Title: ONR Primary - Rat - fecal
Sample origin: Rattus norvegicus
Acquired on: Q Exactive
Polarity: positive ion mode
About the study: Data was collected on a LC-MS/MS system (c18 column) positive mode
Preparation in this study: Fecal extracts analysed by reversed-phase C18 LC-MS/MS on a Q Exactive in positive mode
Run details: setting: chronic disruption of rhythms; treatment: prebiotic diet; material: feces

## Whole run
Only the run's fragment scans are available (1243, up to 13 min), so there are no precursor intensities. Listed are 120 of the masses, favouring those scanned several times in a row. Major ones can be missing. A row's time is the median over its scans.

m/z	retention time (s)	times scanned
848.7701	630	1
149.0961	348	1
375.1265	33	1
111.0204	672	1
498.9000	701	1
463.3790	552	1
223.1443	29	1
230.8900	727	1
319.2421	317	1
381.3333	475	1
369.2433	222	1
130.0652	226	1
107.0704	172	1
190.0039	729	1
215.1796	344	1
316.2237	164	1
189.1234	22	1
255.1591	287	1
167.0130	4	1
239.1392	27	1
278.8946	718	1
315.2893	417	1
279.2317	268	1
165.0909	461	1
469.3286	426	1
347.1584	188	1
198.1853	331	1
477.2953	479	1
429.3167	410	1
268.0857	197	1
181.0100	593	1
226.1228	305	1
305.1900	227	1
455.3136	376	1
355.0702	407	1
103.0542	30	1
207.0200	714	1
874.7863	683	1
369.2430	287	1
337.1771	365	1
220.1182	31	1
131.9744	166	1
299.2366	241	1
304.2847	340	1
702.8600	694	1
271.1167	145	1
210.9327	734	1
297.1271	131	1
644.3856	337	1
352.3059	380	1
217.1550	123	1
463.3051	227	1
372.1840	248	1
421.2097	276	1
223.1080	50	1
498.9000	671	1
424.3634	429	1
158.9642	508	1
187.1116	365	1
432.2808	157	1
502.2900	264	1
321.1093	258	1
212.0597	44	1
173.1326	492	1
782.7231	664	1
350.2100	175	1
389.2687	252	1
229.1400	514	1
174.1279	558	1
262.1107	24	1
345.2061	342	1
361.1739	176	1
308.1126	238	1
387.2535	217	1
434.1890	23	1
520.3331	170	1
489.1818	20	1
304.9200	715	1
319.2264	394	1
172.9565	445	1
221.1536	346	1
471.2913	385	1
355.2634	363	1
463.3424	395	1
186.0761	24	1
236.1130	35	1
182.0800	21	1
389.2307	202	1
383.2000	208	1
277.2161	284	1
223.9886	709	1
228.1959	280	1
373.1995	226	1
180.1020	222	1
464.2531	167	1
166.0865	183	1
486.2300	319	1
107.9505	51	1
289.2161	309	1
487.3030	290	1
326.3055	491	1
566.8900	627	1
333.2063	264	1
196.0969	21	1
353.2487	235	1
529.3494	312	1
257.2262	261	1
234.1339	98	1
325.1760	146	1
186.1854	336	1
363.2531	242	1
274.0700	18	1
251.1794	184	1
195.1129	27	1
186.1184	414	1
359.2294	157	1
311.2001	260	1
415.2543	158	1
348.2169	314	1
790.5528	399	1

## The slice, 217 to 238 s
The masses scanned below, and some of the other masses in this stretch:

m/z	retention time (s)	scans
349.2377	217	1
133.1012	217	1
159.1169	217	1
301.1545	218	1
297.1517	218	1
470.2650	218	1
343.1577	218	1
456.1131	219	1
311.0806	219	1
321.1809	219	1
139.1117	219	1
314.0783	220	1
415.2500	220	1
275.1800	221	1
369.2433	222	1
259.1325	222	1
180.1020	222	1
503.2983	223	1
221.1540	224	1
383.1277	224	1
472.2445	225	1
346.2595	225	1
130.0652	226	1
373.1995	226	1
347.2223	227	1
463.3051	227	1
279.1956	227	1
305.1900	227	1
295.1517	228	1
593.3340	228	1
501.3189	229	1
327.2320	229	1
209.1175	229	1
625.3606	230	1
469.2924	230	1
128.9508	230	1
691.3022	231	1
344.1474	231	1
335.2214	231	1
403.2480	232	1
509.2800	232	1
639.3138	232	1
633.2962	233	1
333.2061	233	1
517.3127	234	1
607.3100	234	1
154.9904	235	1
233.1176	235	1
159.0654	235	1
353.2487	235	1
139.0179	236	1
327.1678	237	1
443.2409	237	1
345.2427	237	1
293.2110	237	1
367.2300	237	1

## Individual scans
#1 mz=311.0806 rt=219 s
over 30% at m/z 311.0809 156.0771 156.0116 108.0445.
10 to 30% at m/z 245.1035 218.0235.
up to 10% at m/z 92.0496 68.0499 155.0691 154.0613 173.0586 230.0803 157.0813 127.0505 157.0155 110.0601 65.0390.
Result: Sulfadimethoxine, C12H14N4O4S, [M+H]+, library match (level 2). SMILES COc1cc(NS(=O)(=O)c2ccc(N)cc2)nc(OC)n1 The isomer Sulfadoxine (COc1ncnc(NS(=O)(=O)c2ccc(N)cc2)c1OC) fits about as well.
Peak assignments: 311.0809 C12H15N4O4S+ (precursor); 245.1035 C12H13N4O2+ loss of H2O2S; 218.0235 C6H8N3O4S+ loss of C6H7N; 156.0771 C6H10N3O2+ loss of C6H5NO2S; 156.0116 C6H6NO2S+ loss of C6H9N3O2; 154.0613 C6H8N3O2+ loss of C6H7NO2S; 127.0505 C5H7N2O2+ loss of C7H8N2O2S; 110.0601 C6H8NO+; 108.0445 C6H6NO+; 92.0496 C6H6N+; 65.0390 C5H5+

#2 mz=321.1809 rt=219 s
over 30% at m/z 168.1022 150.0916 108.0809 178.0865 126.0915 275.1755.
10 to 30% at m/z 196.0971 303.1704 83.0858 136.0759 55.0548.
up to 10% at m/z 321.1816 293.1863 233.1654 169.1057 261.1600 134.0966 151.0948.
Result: Likely formula C17H24N2O4 ([M+H]+, ion C17H25N2O4+). Estimated probability 0.92.
Peak assignments: 321.1816 C17H25N2O4+ (precursor); 303.1704 C17H23N2O3+ loss of H2O; 293.1863 C16H25N2O3+ loss of CO; 275.1755 C16H23N2O2+ loss of CH2O2; 261.1600 C15H21N2O2+ loss of C2H4O2; 233.1654 C14H21N2O+ loss of C3H4O3; 196.0971 C10H14NO3+ loss of C7H11NO; 178.0865 C10H12NO2+ loss of C7H13NO2; 168.1022 C9H14NO2+ loss of C8H11NO2; 150.0916 C9H12NO+ loss of C8H13NO3; 136.0759 C8H10NO+ loss of C9H15NO3; 134.0966 C9H12N+ loss of C8H13NO4; 126.0915 C7H12NO+ loss of C10H13NO3; 108.0809 C7H10N+; 83.0858 C6H11+; 55.0548 C4H7+

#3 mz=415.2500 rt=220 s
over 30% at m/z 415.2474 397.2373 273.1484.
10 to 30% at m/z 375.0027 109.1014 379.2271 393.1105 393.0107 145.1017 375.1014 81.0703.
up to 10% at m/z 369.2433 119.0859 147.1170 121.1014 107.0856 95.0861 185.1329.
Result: Ion formula C25H35O5+; adduct and structure open. Estimated probability 0.98.
Peak assignments: 415.2474 C25H35O5+ (precursor); 397.2373 C25H33O4+ loss of H2O; 379.2271 C25H31O3+ loss of 2 H2O; 369.2433 C24H33O3+ loss of CH2O2; 273.1484 C17H21O3+ loss of C8H14O2; 185.1329 C14H17+; 147.1170 C11H15+; 145.1017 C11H13+; 121.1014 C9H13+; 119.0859 C9H11+; 109.1014 C8H13+; 107.0856 C8H11+; 95.0861 C7H11+; 81.0703 C6H9+

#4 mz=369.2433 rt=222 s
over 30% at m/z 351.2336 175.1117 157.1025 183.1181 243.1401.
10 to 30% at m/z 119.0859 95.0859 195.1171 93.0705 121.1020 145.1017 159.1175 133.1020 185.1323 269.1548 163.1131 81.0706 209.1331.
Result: Ion formula C24H33O3+; adduct and structure open. Estimated probability 0.99.
Peak assignments: 351.2336 C24H31O2+ loss of H2O; 269.1548 C18H21O2+ loss of C6H12O; 209.1331 C16H17+ loss of C8H16O3; 195.1171 C15H15+ loss of C9H18O3; 185.1323 C14H17+ loss of C10H16O3; 183.1181 C14H15+ loss of C10H18O3; 175.1117 C12H15O+ loss of C12H18O2; 159.1175 C12H15+; 145.1017 C11H13+; 133.1020 C10H13+; 121.1020 C9H13+; 119.0859 C9H11+; 95.0859 C7H11+; 93.0705 C7H9+; 81.0706 C6H9+

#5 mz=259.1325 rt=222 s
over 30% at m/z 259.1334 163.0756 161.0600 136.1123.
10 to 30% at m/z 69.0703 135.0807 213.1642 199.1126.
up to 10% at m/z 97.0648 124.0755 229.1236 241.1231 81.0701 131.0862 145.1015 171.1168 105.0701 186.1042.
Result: Ion formula C16H19O3+; adduct and structure open. Estimated probability 1.00.
Peak assignments: 259.1334 C16H19O3+ (precursor); 241.1231 C16H17O2+ loss of H2O; 229.1236 C15H17O2+ loss of CH2O; 199.1126 C14H15O+ loss of C2H4O2; 171.1168 C13H15+ loss of C3H4O3; 163.0756 C10H11O2+ loss of C6H8O; 161.0600 C10H9O2+ loss of C6H10O; 145.1015 C11H13+ loss of C5H6O3; 135.0807 C9H11O+ loss of C7H8O2; 131.0862 C10H11+ loss of C6H8O3; 105.0701 C8H9+ loss of C8H10O3; 97.0648 C6H9O+ loss of C10H10O2; 81.0701 C6H9+ loss of C10H10O3; 69.0703 C5H9+ loss of C11H10O3

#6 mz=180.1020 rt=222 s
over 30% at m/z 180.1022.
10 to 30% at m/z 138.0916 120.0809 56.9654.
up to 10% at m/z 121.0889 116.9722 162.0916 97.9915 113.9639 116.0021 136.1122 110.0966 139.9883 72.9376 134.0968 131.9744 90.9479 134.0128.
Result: Ion formula C10H14NO2+; adduct and structure open. Estimated probability 0.99.
Peak assignments: 180.1022 C10H14NO2+ (precursor); 162.0916 C10H12NO+ loss of H2O; 138.0916 C8H12NO+ loss of C2H2O; 136.1122 C9H14N+ loss of CO2; 134.0968 C9H12N+ loss of CH2O2; 121.0889 C8H11N+•; 120.0809 C8H10N+ loss of C2H4O2; 110.0966 C7H12N+ loss of C3H2O2

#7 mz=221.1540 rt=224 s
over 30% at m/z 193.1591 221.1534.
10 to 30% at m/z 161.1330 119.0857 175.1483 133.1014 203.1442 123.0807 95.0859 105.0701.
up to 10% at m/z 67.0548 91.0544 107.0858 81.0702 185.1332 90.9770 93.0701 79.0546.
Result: Ion formula C14H21O2+; adduct and structure open. Estimated probability 1.00.
Peak assignments: 221.1534 C14H21O2+ (precursor); 203.1442 C14H19O+ loss of H2O; 193.1591 C13H21O+ loss of CO; 185.1332 C14H17+ loss of 2 H2O; 175.1483 C13H19+ loss of CH2O2; 161.1330 C12H17+ loss of C2H4O2; 133.1014 C10H13+ loss of C4H8O2; 123.0807 C8H11O+ loss of C6H10O; 119.0857 C9H11+ loss of C5H10O2; 107.0858 C8H11+ loss of C6H10O2; 105.0701 C8H9+ loss of C6H12O2; 95.0859 C7H11+ loss of C7H10O2; 93.0701 C7H9+ loss of C7H12O2; 91.0544 C7H7+ loss of C7H14O2; 81.0702 C6H9+ loss of C8H12O2; 79.0546 C6H7+ loss of C8H14O2; 67.0548 C5H7+ loss of C9H14O2

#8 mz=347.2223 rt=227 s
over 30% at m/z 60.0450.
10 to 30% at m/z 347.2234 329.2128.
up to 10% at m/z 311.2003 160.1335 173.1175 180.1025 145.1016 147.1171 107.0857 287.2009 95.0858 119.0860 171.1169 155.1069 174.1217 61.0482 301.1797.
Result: Best ion formula, uncertain: C21H31O4+. This scan alone may not settle the call. Much of the strong signal is not assigned to this ion.

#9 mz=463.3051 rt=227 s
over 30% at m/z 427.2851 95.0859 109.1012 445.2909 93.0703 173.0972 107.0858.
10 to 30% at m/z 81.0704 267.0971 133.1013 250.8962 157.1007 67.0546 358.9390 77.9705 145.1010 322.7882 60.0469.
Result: Ion formula C27H43O6+; adduct and structure open. Estimated probability 0.99.
Peak assignments: 427.2851 C27H39O4+ loss of 2 H2O; 173.0972 C12H13O+; 157.1007 C12H13+; 145.1010 C11H13+; 133.1013 C10H13+; 109.1012 C8H13+; 107.0858 C8H11+; 95.0859 C7H11+; 93.0703 C7H9+; 81.0704 C6H9+; 67.0546 C5H7+

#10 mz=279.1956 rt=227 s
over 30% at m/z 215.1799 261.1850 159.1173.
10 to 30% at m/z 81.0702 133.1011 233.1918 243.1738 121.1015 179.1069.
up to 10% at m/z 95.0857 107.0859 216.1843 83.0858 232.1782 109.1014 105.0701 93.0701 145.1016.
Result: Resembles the [M+H-H2O]+ spectrum of 12,15-dihydroxy-7-methyl-8-oxabicyclo[11.3.0]hexadeca-2,10-dien-9-one (CC1CCCC=CC2CC(O)CC2C(O)C=CC(=O)O1, m/z 263.1642); the precursor differs by +CH4. That gives C17H27O3+. The scaffold is a hypothesis.
Peak assignments: 261.1850 C17H25O2+ loss of H2O; 243.1738 C17H23O+ loss of 2 H2O; 215.1799 C16H23+ loss of CH2O2 + H2O; 179.1069 C11H15O2+ loss of C6H12O; 159.1173 C12H15+ loss of C5H12O3; 145.1016 C11H13+ loss of C6H14O3; 133.1011 C10H13+ loss of C7H14O3; 121.1015 C9H13+ loss of C8H14O3; 109.1014 C8H13+ loss of C9H14O3; 107.0859 C8H11+ loss of C9H16O3; 105.0701 C8H9+ loss of C9H18O3; 95.0857 C7H11+ loss of C10H16O3; 93.0701 C7H9+ loss of C10H18O3; 83.0858 C6H11+ loss of C11H16O3; 81.0702 C6H9+ loss of C11H18O3

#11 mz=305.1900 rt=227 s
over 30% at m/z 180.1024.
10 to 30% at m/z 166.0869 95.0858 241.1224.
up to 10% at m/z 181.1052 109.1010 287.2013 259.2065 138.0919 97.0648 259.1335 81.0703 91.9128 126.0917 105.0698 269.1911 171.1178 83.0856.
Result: Fragments with one fitting formula: 109.1010 C8H13+, 95.0858 C7H11+. Formula: undetermined. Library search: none.

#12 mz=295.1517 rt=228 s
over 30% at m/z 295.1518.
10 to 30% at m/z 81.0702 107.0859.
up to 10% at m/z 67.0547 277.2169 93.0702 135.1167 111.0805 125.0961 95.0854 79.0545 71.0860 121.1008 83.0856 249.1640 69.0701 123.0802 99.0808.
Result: Best ion formula, uncertain: C14H24NaO5+. Estimated probability 0.52.
Peak assignments: 295.1518 C14H24NaO5+ (precursor); 135.1167 C10H15+ loss of C4H9NaO5; 125.0961 C8H13O+ loss of C6H11NaO4; 123.0802 C8H11O+ loss of C6H13NaO4; 121.1008 C9H13+ loss of C5H11NaO5; 111.0805 C7H11O+ loss of C7H13NaO4; 107.0859 C8H11+ loss of C6H13NaO5; 99.0808 C6H11O+ loss of C8H13NaO4; 95.0854 C7H11+; 93.0702 C7H9+; 83.0856 C6H11+; 81.0702 C6H9+; 79.0545 C6H7+; 71.0860 C5H11+; 69.0701 C5H9+; 67.0547 C5H7+

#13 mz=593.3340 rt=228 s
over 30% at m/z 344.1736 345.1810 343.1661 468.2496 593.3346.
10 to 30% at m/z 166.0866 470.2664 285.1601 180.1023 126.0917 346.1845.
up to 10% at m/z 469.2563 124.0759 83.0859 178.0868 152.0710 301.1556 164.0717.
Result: Tentatively Urobilinogen, CCC1=C(C)C(Cc2[nH]c(Cc3[nH]c(CC4NC(=O)C(C)=C4CC)c(C)c3CCC(=O)O)c(CCC(=O)O)c2C)NC1=O (C33H44N4O6, [M+H]+). Estimated probability 0.52.
Possible structures for C33H44N4O6 [M+H]+ (probability): 0.52 Urobilinogen, CCC1=C(C)C(Cc2[nH]c(Cc3[nH]c(CC4NC(=O)C(C)=C4CC)c(C)c3CCC(=O)O)c(CCC(=O)O)c2C)NC1=O; 0.48 not listed
Peak assignments: 593.3346 C33H45N4O6+ (precursor); 470.2664 C26H36N3O5+ loss of C7H9NO; 468.2496 C26H34N3O5+ loss of C7H11NO; 345.1810 C19H25N2O4+; 344.1736 C19H24N2O4+•; 343.1661 C19H23N2O4+; 285.1601 C17H21N2O2+; 180.1023 C10H14NO2+; 166.0866 C9H12NO2+; 126.0917 C7H12NO+; 124.0759 C7H10NO+

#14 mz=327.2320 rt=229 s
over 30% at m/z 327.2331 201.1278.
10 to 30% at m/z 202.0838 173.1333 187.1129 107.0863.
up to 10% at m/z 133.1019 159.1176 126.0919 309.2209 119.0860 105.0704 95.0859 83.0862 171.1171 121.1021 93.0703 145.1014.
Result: Mass differences fit H2O to 309.2209. Fragments with one fitting formula: 173.1333 C13H17+, 171.1171 C13H15+, 159.1176 C12H15+, 145.1014 C11H13+, 133.1019 C10H13+, 126.0919 C7H12NO+, 121.1021 C9H13+, 119.0860 C9H11+, 107.0863 C8H11+, 105.0704 C8H9+, 95.0859 C7H11+, 93.0703 C7H9+, 83.0862 C6H11+. Formula: undetermined. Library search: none.

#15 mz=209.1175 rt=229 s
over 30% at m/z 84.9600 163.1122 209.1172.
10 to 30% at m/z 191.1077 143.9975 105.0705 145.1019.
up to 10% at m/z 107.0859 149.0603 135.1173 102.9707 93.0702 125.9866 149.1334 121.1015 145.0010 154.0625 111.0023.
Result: Ion formula C12H17O3+; adduct and structure open. This scan alone may not settle the call.

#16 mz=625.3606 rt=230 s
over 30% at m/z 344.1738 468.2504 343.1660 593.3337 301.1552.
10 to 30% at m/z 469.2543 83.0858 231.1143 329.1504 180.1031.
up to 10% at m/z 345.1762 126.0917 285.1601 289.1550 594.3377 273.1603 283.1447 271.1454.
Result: Likely formula C34H48N4O7 ([M+H]+, ion C34H49N4O7+). Estimated probability 0.98.
Peak assignments: 593.3337 C33H45N4O6+ loss of CH4O; 468.2504 C26H34N3O5+ loss of C8H15NO2; 344.1738 C19H24N2O4+•; 343.1660 C19H23N2O4+; 329.1504 C18H21N2O4+; 301.1552 C17H21N2O3+; 289.1550 C16H21N2O3+; 285.1601 C17H21N2O2+; 231.1143 C13H15N2O2+; 180.1031 C10H14NO2+; 126.0917 C7H12NO+; 83.0858 C6H11+

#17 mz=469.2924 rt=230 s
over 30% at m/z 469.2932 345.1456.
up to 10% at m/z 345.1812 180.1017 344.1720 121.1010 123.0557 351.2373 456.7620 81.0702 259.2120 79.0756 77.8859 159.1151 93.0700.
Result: Ion formula C27H42NaO5+; adduct and structure open. Another ion of the same compound would help confirm this.

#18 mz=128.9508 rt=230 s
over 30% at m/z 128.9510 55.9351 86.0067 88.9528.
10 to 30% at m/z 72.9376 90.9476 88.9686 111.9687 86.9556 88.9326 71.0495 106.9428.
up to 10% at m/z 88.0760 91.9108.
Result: Reads as inorganic or metal-containing ion. Estimated probability 0.80.

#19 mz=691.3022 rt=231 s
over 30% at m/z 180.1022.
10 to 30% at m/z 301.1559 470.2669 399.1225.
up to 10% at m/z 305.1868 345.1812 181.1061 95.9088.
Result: Formula candidates: C29H47N4O15+ 0.10. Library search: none.

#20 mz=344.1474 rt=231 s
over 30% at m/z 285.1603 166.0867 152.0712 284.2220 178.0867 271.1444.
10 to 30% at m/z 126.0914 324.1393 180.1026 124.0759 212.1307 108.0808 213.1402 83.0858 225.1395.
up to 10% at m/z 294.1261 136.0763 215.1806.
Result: Fragments with one fitting formula: 152.0712 C8H10NO2+, 136.0763 C8H10NO+, 124.0759 C7H10NO+, 108.0808 C7H10N+, 83.0858 C6H11+. Formula: undetermined. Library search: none.

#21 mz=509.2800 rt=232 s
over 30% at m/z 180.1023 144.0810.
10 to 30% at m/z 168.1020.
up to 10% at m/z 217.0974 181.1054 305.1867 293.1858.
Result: Fragments with one fitting formula: 144.0810 C10H10N+. Formula candidates: C33H37N2O3+ 0.41; C25H41N4O5S+ 0.10. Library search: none.

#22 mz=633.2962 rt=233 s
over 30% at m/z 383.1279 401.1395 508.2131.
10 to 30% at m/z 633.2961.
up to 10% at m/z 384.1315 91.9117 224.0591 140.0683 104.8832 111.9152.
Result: Formula candidates: C39H41N2O6+ 0.14. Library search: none.

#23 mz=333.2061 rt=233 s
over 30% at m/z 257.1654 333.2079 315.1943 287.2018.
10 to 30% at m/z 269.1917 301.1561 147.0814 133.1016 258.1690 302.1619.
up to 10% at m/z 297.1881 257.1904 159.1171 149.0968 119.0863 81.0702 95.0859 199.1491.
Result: Likely formula C20H28O4 ([M+H]+, ion C20H29O4+).

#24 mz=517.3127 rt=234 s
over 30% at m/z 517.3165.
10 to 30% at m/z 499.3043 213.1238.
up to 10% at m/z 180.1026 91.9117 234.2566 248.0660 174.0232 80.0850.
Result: Best ion formula, uncertain: C28H46NaO7+. This scan alone may not settle the call.

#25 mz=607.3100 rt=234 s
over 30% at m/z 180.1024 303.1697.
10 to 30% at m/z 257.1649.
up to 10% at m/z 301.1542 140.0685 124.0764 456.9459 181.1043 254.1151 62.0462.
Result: Likely formula C33H42N4O7 ([M+H]+, ion C33H43N4O7+). Estimated probability 0.72.
Peak assignments: 303.1697 C17H23N2O3+; 301.1542 C17H21N2O3+; 257.1649 C16H21N2O+; 180.1024 C10H14NO2+; 124.0764 C7H10NO+

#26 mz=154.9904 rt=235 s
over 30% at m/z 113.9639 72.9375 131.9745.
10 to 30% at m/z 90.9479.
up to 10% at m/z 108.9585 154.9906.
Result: Reads as inorganic or metal-containing ion. Estimated probability 0.80.

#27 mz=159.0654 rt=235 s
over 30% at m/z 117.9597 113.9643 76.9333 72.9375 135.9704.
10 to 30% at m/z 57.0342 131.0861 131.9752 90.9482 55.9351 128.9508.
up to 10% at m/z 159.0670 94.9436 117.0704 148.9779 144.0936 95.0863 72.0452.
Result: Best ion formula, uncertain: C7H11O4+. This scan alone may not settle the call. Much of the strong signal is not assigned to this ion.

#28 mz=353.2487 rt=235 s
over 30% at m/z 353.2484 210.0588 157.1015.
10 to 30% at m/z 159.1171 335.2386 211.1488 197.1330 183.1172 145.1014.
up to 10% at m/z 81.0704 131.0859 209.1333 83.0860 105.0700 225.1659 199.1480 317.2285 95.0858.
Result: Ion formula C24H33O2+; adduct and structure open. Estimated probability 0.99.
Peak assignments: 353.2484 C24H33O2+ (precursor); 335.2386 C24H31O+ loss of H2O; 211.1488 C16H19+ loss of C8H14O2; 209.1333 C16H17+ loss of C8H16O2; 199.1480 C15H19+ loss of C9H14O2; 197.1330 C15H17+ loss of C9H16O2; 183.1172 C14H15+ loss of C10H18O2; 159.1171 C12H15+ loss of C12H18O2; 157.1015 C12H13+ loss of C12H20O2; 145.1014 C11H13+; 131.0859 C10H11+; 105.0700 C8H9+; 95.0858 C7H11+; 83.0860 C6H11+; 81.0704 C6H9+

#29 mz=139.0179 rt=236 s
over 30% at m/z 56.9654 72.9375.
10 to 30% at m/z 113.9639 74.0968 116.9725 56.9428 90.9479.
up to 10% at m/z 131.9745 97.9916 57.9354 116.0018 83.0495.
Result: Reads as inorganic or metal-containing ion. Estimated probability 0.80.

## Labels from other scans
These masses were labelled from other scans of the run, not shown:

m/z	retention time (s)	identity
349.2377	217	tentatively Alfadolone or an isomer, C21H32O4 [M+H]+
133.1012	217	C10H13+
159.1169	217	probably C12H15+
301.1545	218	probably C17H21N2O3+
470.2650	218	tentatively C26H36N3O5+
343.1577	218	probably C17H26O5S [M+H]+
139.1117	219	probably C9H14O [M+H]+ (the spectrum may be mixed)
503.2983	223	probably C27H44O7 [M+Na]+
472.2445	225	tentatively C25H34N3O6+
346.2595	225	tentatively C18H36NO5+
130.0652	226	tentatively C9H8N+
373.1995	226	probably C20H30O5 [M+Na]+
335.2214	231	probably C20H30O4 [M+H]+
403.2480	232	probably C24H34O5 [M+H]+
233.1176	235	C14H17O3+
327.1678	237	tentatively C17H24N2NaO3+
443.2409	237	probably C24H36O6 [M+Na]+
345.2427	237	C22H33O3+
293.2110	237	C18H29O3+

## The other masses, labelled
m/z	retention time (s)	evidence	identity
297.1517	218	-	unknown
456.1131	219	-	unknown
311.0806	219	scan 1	putatively Sulfadimethoxine or an isomer, C12H14N4O4S [M+H]+, often an added standard
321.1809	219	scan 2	probably C17H24N2O4 [M+H]+
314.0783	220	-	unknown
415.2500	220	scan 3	C25H35O5+
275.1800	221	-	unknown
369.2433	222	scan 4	C24H33O3+
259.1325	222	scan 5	C16H19O3+
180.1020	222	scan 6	C10H14NO2+
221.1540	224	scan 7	C14H21O2+
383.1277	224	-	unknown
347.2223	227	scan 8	tentatively C21H31O4+ (the spectrum may be mixed)
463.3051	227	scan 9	C27H43O6+
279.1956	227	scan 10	C17H27O3+
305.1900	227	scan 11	unknown
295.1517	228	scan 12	tentatively C14H24NaO5+
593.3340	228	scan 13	tentatively Urobilinogen, C33H44N4O6 [M+H]+
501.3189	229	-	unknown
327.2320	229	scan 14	unknown
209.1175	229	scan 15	probably C12H17O3+
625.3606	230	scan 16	probably C34H48N4O7 [M+H]+
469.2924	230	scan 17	probably C27H42NaO5+
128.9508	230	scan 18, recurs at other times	probably an inorganic or metal-containing ion (perhaps background, or a peak's tail)
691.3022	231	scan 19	unknown
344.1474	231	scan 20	unknown
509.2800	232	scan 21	unknown
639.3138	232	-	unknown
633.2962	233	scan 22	unknown
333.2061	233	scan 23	probably C20H28O4 [M+H]+
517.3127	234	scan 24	tentatively C28H46NaO7+
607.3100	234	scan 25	probably C33H42N4O7 [M+H]+
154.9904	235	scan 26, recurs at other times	probably an inorganic or metal-containing ion (perhaps background, or a peak's tail)
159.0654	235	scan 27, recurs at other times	tentatively C7H11O4+ (the spectrum may be mixed) (perhaps background, or a peak's tail)
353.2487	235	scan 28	C24H33O2+
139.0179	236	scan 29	probably an inorganic or metal-containing ion
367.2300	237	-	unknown